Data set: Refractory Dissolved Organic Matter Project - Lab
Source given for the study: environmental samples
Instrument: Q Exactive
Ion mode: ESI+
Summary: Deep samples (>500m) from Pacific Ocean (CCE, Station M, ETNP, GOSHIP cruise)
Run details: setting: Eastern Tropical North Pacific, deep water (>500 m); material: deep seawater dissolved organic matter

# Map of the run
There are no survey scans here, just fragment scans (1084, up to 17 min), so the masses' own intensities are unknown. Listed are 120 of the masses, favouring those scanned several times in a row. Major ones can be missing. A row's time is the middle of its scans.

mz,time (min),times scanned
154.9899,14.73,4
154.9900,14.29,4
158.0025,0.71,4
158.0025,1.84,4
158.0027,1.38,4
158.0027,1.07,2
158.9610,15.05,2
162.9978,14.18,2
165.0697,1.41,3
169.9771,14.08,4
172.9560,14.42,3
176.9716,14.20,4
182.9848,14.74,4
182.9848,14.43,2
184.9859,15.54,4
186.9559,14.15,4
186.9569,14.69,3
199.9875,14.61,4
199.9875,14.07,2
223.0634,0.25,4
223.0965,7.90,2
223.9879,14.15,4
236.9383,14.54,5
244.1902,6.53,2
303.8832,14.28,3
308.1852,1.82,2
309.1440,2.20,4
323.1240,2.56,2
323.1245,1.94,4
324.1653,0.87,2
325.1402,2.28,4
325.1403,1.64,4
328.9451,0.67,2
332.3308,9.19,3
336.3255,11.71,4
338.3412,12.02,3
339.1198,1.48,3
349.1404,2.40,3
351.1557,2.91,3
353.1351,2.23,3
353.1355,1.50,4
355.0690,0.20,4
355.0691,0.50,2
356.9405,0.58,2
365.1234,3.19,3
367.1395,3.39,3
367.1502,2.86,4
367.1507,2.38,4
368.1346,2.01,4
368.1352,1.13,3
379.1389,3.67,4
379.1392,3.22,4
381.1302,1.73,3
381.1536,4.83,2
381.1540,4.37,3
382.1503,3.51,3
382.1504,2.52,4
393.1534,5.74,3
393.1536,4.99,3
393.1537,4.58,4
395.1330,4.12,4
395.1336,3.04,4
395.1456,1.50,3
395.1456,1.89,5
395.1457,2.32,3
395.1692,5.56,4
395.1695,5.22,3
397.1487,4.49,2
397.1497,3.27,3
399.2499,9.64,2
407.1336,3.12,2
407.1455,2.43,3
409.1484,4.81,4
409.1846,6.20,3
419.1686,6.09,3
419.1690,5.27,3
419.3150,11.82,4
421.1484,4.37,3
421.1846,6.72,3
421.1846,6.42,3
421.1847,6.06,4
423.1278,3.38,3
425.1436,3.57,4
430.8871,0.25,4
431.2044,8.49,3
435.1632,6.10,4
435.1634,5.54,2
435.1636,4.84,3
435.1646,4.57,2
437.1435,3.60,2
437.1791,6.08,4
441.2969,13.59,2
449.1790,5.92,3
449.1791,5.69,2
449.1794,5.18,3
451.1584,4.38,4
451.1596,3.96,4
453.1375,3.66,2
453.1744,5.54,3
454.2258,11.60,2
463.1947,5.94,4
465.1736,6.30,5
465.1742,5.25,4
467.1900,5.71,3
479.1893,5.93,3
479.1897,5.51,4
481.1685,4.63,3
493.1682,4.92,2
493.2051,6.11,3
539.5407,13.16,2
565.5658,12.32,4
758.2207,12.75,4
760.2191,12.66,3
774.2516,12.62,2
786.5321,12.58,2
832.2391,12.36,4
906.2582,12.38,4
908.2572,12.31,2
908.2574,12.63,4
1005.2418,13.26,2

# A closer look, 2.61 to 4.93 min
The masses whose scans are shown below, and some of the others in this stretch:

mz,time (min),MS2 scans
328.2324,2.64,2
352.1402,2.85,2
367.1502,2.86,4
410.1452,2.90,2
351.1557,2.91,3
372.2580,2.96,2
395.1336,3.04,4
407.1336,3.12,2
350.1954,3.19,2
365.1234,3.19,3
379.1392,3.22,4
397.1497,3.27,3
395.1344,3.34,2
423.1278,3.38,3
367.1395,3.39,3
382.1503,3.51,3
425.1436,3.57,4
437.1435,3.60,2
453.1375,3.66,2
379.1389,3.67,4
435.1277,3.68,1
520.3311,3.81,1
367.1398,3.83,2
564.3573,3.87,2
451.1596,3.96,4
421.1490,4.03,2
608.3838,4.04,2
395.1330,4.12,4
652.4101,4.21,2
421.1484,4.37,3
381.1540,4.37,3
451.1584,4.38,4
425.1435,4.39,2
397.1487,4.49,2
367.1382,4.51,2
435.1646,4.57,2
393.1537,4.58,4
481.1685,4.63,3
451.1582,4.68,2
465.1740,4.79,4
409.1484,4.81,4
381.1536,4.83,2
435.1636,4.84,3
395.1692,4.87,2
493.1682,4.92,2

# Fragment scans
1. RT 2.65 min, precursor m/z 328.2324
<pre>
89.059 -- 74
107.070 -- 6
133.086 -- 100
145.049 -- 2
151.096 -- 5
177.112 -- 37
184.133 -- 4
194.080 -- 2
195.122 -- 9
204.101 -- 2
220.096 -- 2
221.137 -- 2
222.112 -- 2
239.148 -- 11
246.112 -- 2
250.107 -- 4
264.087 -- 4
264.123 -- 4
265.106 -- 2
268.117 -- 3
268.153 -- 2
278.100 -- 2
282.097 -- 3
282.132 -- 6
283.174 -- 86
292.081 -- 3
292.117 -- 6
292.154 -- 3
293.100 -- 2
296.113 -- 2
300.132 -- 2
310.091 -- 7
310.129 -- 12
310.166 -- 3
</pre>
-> Likely formula C14H30O7 ([M+NH4]+, ion C14H34NO7+).
Peaks:
  m/z 283.174 C12H27O7+ (C2H7N lost)
  m/z 239.148 C10H23O6+ (C4H11NO lost)
  m/z 195.122 C8H19O5+
  m/z 177.112 C8H17O4+
  m/z 151.096 C6H15O4+
  m/z 133.086 C6H13O3+
  m/z 107.070 C4H11O3+
  m/z 89.059 C4H9O2+

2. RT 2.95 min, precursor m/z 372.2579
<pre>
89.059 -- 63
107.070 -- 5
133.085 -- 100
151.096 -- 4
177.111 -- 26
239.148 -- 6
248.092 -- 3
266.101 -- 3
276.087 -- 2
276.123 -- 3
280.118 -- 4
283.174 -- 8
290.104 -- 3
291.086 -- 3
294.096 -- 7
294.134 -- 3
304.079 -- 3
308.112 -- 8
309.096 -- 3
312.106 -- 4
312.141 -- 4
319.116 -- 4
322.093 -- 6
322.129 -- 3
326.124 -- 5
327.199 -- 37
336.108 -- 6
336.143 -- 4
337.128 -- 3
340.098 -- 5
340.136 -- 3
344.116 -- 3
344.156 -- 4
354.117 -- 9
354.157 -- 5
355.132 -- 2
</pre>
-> Likely formula C16H34O8 ([M+NH4]+, ion C16H38NO8+).
Peaks:
  m/z 327.199 C14H31O8+ (C2H7N lost)
  m/z 283.174 C12H27O7+ (C4H11NO lost)
  m/z 239.148 C10H23O6+
  m/z 177.111 C8H17O4+
  m/z 133.085 C6H13O3+
  m/z 107.070 C4H11O3+
  m/z 89.059 C4H9O2+
Structure candidates for C16H34O8 [M+NH4]+, most likely first:
  CCOCCOCCOCCOCCOCCOCCOCCO (20%)
  other (80%)

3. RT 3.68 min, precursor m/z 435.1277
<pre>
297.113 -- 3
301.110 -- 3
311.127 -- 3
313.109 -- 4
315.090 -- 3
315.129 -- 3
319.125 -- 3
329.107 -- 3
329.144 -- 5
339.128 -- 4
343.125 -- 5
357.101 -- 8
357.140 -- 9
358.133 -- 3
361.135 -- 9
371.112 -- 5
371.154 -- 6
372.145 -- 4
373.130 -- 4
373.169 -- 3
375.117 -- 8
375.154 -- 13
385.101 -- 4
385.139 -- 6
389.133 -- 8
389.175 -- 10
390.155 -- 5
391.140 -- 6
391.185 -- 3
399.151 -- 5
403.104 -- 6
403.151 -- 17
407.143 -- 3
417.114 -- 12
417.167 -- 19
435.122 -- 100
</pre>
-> Mass differences fit HCl to 399.151, CH2O2 + H2O to 371.112.

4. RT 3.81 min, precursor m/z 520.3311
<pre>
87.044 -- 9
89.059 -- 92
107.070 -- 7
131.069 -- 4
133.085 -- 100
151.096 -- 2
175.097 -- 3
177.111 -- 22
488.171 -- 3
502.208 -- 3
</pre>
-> C22H46O12, seen as [M+NH4]+. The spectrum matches undecaethylene glycol, O(CCO)CCOCCOCCOCCOCCOCCOCCOCCOCCOCCO (MSI level 2).
Peaks:
  m/z 177.111 C8H17O4+ (piece *CCOCCOCCOCCO)
  m/z 175.097 C8H15O4+
  m/z 133.085 C6H13O3+ (piece *CCOCCOCCO)
  m/z 131.069 C6H11O3+
  m/z 89.059 C4H9O2+ (piece *CCOCCO)
  m/z 87.044 C4H7O2+

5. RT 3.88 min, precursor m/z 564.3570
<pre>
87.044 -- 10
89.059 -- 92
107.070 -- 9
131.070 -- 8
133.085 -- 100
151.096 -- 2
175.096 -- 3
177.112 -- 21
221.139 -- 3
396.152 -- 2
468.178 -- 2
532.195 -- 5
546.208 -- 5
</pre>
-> Tentative: dodecaethylene glycol (C24H50O13, [M+NH4]+), OCCOCCOCCOCCOCCOCCOCCOCCOCCOCCOCCOCCO, or a close isomer.
Peaks:
  m/z 177.112 C8H17O4+
  m/z 175.096 C8H15O4+
  m/z 133.085 C6H13O3+
  m/z 131.070 C6H11O3+
  m/z 89.059 C4H9O2+
  m/z 87.044 C4H7O2+

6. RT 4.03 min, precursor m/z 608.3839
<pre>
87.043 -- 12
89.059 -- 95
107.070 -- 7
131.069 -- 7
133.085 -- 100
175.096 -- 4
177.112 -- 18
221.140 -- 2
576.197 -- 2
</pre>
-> Formula C26H54O14, ion [M+NH4]+. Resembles HO-PEG13-OH (OCCOCCOCCOCCOCCOCCOCCOCCOCCOCCOCCOCCOCCO) but not peak for peak; possibly an isomer.
Peaks:
  m/z 177.112 C8H17O4+
  m/z 133.085 C6H13O3+
  m/z 89.059 C4H9O2+
  m/z 87.043 C4H7O2+

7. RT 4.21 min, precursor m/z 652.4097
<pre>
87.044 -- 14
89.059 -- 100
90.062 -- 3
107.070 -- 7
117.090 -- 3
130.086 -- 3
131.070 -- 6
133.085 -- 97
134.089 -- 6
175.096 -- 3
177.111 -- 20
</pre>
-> C28H58O15, [M+NH4]+: HO-PEG14-OH or an isomer (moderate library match). C(COCCOCCOCCOCCOCCOCCOCCOCCOCCO)OCCOCCOCCOCCO.
Peaks:
  m/z 177.111 C8H17O4+
  m/z 175.096 C8H15O4+
  m/z 133.085 C6H13O3+
  m/z 131.070 C6H11O3+
  m/z 117.090 C6H13O2+
  m/z 89.059 C4H9O2+
  m/z 87.044 C4H7O2+

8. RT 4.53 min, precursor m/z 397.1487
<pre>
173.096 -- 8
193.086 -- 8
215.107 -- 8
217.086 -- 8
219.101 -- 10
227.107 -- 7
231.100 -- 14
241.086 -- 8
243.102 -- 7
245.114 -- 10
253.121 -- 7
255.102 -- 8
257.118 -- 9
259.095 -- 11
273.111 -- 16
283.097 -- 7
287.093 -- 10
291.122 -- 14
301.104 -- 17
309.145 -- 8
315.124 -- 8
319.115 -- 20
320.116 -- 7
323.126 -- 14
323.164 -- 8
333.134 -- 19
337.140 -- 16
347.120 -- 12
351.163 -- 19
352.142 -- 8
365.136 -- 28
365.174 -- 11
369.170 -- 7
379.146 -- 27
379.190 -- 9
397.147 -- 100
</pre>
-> Likely formula C19H24O9 ([M+H]+, ion C19H25O9+).

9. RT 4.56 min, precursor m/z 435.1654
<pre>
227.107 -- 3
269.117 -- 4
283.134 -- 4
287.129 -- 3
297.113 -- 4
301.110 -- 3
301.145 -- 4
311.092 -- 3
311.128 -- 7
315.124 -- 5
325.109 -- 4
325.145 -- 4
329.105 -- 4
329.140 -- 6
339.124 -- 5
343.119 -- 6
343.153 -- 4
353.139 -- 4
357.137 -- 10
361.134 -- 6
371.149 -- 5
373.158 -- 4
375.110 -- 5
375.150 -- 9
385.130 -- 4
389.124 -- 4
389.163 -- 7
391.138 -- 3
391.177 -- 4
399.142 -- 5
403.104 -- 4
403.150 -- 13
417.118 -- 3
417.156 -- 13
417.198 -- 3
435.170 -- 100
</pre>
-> Mass differences fit C2H6O to 389.124, CH2O2 + H2O to 371.149.

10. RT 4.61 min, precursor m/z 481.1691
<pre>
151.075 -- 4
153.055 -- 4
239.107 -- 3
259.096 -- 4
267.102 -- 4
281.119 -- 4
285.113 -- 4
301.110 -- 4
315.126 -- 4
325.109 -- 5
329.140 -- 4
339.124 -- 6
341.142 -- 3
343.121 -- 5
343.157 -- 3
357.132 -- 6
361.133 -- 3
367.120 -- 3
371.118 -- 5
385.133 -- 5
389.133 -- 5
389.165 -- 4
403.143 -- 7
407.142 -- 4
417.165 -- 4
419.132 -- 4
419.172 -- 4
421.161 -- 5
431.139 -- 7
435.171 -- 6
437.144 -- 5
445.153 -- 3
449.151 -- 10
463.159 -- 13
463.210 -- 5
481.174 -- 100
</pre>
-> Mass differences fit H2O to 463.159. Fragments with one fitting formula: 151.075 C9H11O2+.

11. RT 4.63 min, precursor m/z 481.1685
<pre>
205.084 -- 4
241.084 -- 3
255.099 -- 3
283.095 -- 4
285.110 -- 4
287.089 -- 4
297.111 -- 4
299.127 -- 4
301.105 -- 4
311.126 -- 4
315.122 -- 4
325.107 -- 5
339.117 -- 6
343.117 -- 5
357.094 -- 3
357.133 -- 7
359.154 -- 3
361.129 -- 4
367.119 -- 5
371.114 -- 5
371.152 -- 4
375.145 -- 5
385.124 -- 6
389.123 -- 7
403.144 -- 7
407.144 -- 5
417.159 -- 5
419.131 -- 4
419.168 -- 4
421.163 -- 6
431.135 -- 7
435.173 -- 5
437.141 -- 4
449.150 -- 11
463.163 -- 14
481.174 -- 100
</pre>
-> Mass differences fit C6H12O6 to 301.105.

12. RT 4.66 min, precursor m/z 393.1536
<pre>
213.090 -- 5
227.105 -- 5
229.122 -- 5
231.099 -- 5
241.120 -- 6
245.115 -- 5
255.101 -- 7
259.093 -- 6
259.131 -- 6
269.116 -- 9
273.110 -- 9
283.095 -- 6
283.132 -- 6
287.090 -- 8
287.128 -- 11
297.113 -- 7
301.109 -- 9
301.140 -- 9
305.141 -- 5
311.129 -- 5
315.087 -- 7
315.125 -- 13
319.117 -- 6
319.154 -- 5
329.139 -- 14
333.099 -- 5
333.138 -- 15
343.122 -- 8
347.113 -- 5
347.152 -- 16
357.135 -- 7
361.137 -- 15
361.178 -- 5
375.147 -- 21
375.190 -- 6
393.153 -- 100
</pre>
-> Composition C20H25O8+; not identified further. This scan alone may not settle the call.

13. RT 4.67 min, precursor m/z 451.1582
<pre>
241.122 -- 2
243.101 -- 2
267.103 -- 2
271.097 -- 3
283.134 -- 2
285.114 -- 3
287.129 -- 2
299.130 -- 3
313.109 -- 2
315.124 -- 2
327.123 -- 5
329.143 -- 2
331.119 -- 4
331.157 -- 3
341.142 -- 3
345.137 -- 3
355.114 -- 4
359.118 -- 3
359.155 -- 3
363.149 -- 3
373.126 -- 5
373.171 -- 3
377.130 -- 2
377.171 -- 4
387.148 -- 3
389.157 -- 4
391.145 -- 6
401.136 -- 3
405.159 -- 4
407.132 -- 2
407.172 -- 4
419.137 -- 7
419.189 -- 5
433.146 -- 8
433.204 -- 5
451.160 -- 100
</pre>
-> Composition C22H27O10+; not identified further. This scan alone may not settle the call.

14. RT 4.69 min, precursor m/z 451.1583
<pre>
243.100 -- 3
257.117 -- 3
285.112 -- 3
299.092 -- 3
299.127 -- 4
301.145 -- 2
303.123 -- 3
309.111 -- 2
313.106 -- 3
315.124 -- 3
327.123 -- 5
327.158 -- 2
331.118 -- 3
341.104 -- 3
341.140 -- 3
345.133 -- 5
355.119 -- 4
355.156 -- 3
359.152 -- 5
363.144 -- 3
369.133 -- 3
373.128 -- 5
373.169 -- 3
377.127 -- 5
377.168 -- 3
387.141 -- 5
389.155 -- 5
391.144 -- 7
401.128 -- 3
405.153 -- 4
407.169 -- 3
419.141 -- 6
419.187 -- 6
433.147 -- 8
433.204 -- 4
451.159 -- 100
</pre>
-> Composition C22H27O10+; not identified further. This scan alone may not settle the call.

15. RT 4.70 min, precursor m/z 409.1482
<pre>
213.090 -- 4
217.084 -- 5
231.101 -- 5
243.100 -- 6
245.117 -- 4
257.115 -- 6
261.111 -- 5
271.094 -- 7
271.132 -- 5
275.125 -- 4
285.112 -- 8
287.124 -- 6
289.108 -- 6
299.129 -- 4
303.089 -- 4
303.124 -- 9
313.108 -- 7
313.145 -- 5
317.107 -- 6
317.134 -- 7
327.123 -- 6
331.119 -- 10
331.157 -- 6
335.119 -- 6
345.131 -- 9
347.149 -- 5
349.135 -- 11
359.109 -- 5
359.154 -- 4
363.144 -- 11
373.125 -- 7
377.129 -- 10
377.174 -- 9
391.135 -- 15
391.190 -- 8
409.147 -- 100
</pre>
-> Ion formula probably C20H25O9+.

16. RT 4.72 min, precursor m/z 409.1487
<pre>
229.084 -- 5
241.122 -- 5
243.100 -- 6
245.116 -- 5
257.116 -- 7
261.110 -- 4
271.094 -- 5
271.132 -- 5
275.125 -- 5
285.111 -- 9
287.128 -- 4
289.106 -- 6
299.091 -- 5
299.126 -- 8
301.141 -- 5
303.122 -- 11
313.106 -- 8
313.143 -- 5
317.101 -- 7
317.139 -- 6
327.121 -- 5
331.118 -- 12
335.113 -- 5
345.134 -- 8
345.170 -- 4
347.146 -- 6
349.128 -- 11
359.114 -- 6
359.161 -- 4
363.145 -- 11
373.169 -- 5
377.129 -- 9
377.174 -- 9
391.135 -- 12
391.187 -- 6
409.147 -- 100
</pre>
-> Likely formula C20H24O9 ([M+H]+, ion C20H25O9+).

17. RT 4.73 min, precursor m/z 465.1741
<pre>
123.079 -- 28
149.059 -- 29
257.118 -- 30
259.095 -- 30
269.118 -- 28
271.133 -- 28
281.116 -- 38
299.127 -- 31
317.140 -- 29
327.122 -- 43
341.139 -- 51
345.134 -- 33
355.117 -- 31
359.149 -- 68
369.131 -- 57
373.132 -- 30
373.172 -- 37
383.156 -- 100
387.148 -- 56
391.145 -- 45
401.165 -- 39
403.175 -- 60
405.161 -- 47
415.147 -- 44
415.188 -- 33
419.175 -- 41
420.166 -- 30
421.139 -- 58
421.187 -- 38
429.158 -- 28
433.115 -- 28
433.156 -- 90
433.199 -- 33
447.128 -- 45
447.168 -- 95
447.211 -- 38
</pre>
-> Ion formula probably C23H29O10+.

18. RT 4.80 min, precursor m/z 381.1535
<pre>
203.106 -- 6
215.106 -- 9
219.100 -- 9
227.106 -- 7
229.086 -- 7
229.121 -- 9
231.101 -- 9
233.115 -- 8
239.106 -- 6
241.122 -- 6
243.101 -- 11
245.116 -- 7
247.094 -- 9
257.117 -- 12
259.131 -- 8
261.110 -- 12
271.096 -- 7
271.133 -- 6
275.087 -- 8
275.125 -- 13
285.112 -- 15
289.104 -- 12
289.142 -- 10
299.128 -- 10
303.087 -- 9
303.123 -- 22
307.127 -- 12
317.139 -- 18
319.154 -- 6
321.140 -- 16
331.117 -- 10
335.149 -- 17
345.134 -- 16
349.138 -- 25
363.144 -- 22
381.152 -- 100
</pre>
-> Likely formula C19H24O8 ([M+H]+, ion C19H25O8+).

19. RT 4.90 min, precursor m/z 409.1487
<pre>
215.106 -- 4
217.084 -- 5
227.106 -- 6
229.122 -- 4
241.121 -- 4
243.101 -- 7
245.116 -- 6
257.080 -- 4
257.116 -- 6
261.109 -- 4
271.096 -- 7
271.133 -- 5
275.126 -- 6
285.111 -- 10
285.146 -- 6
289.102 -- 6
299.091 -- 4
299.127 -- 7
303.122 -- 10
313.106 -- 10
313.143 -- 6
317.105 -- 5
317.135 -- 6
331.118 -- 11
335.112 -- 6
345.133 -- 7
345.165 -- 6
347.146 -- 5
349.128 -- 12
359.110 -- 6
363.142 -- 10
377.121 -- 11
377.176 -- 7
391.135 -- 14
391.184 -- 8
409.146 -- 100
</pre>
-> Likely formula C20H24O9 ([M+H]+, ion C20H25O9+).
Peaks:
  m/z 409.146 C20H25O9+ (precursor)
  m/z 377.121 C19H21O8+ (CH4O lost)
  m/z 363.142 C19H23O7+ (CH2O2 lost)
  m/z 359.110 C19H19O7+
  m/z 349.128 C18H21O7+ (C2H4O2 lost)
  m/z 335.112 C17H19O7+ (C3H6O2 lost)
  m/z 313.143 C19H21O4+ (CH4O5 lost)
  m/z 313.106 C18H17O5+
  m/z 303.122 C17H19O5+
  m/z 299.127 C18H19O4+
  m/z 299.091 C17H15O5+
  m/z 285.111 C17H17O4+
  m/z 275.126 C16H19O4+
  m/z 271.096 C16H15O4+
  m/z 257.116 C16H17O3+
  m/z 257.080 C15H13O4+
  m/z 245.116 C15H17O3+
  m/z 243.101 C15H15O3+
  m/z 241.121 C16H17O2+
  m/z 229.122 C15H17O2+
  m/z 227.106 C15H15O2+
  m/z 217.084 C13H13O3+
  m/z 215.106 C14H15O2+
Structure candidates for C20H24O9 [M+H]+, most likely first:
  CC1C(=O)OC2C(O)C34C5CC(C(C)(C)C)C36CC(=O)OC6OC4(C(=O)O5)C12O (10%)
  COC(=O)C(C)C1OC(=O)C=C2C1C(O)C1OC(=O)C3(C)C(O)C4OC4C2(C)C13 (in silico) (8%)
  C=C(C(=O)OC)C1CC(=O)CC2OC3C(CC(C)(O)CC2=O)OC(=O)C32OC2C1 (4%)
  other (78%)

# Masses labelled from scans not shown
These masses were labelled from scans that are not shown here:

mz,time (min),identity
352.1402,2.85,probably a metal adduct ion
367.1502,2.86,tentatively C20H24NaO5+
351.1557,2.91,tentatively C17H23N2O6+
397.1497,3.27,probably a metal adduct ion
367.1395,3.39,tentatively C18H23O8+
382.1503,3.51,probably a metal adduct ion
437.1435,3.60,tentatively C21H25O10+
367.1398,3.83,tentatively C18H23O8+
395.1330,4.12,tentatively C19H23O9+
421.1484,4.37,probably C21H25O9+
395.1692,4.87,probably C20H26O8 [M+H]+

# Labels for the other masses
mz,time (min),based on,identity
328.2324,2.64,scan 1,"probably C14H30O7 [M+NH4]+, in a PEG-type series, so probably a contaminant"
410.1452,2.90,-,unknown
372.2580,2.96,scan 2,"probably C16H34O8 [M+NH4]+, in a PEG-type series, so probably a contaminant"
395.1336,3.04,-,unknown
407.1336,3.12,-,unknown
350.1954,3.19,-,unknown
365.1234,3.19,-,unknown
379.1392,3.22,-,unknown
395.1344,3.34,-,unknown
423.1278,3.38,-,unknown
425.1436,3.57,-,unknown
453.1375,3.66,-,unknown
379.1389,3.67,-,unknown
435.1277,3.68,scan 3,unknown
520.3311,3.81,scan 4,"putatively undecaethylene glycol, C22H46O12 [M+NH4]+, usually a lab contaminant"
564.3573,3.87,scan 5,"tentatively dodecaethylene glycol or an isomer, C24H50O13 [M+NH4]+, usually a lab contaminant"
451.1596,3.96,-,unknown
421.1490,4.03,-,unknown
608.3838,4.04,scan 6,"tentatively HO-PEG13-OH or an isomer, C26H54O14 [M+NH4]+, usually a lab contaminant"
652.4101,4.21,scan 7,"tentatively HO-PEG14-OH or an isomer, C28H58O15 [M+NH4]+, usually a lab contaminant"
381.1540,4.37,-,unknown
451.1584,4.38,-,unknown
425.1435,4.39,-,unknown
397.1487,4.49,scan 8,probably C19H24O9 [M+H]+
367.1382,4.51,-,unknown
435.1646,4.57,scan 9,unknown
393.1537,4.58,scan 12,probably C20H25O8+
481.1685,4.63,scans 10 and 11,unknown
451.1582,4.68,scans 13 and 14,probably C22H27O10+
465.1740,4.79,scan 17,tentatively C23H29O10+
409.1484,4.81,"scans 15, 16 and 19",probably C20H24O9 [M+H]+
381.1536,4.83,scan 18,probably C19H24O8 [M+H]+
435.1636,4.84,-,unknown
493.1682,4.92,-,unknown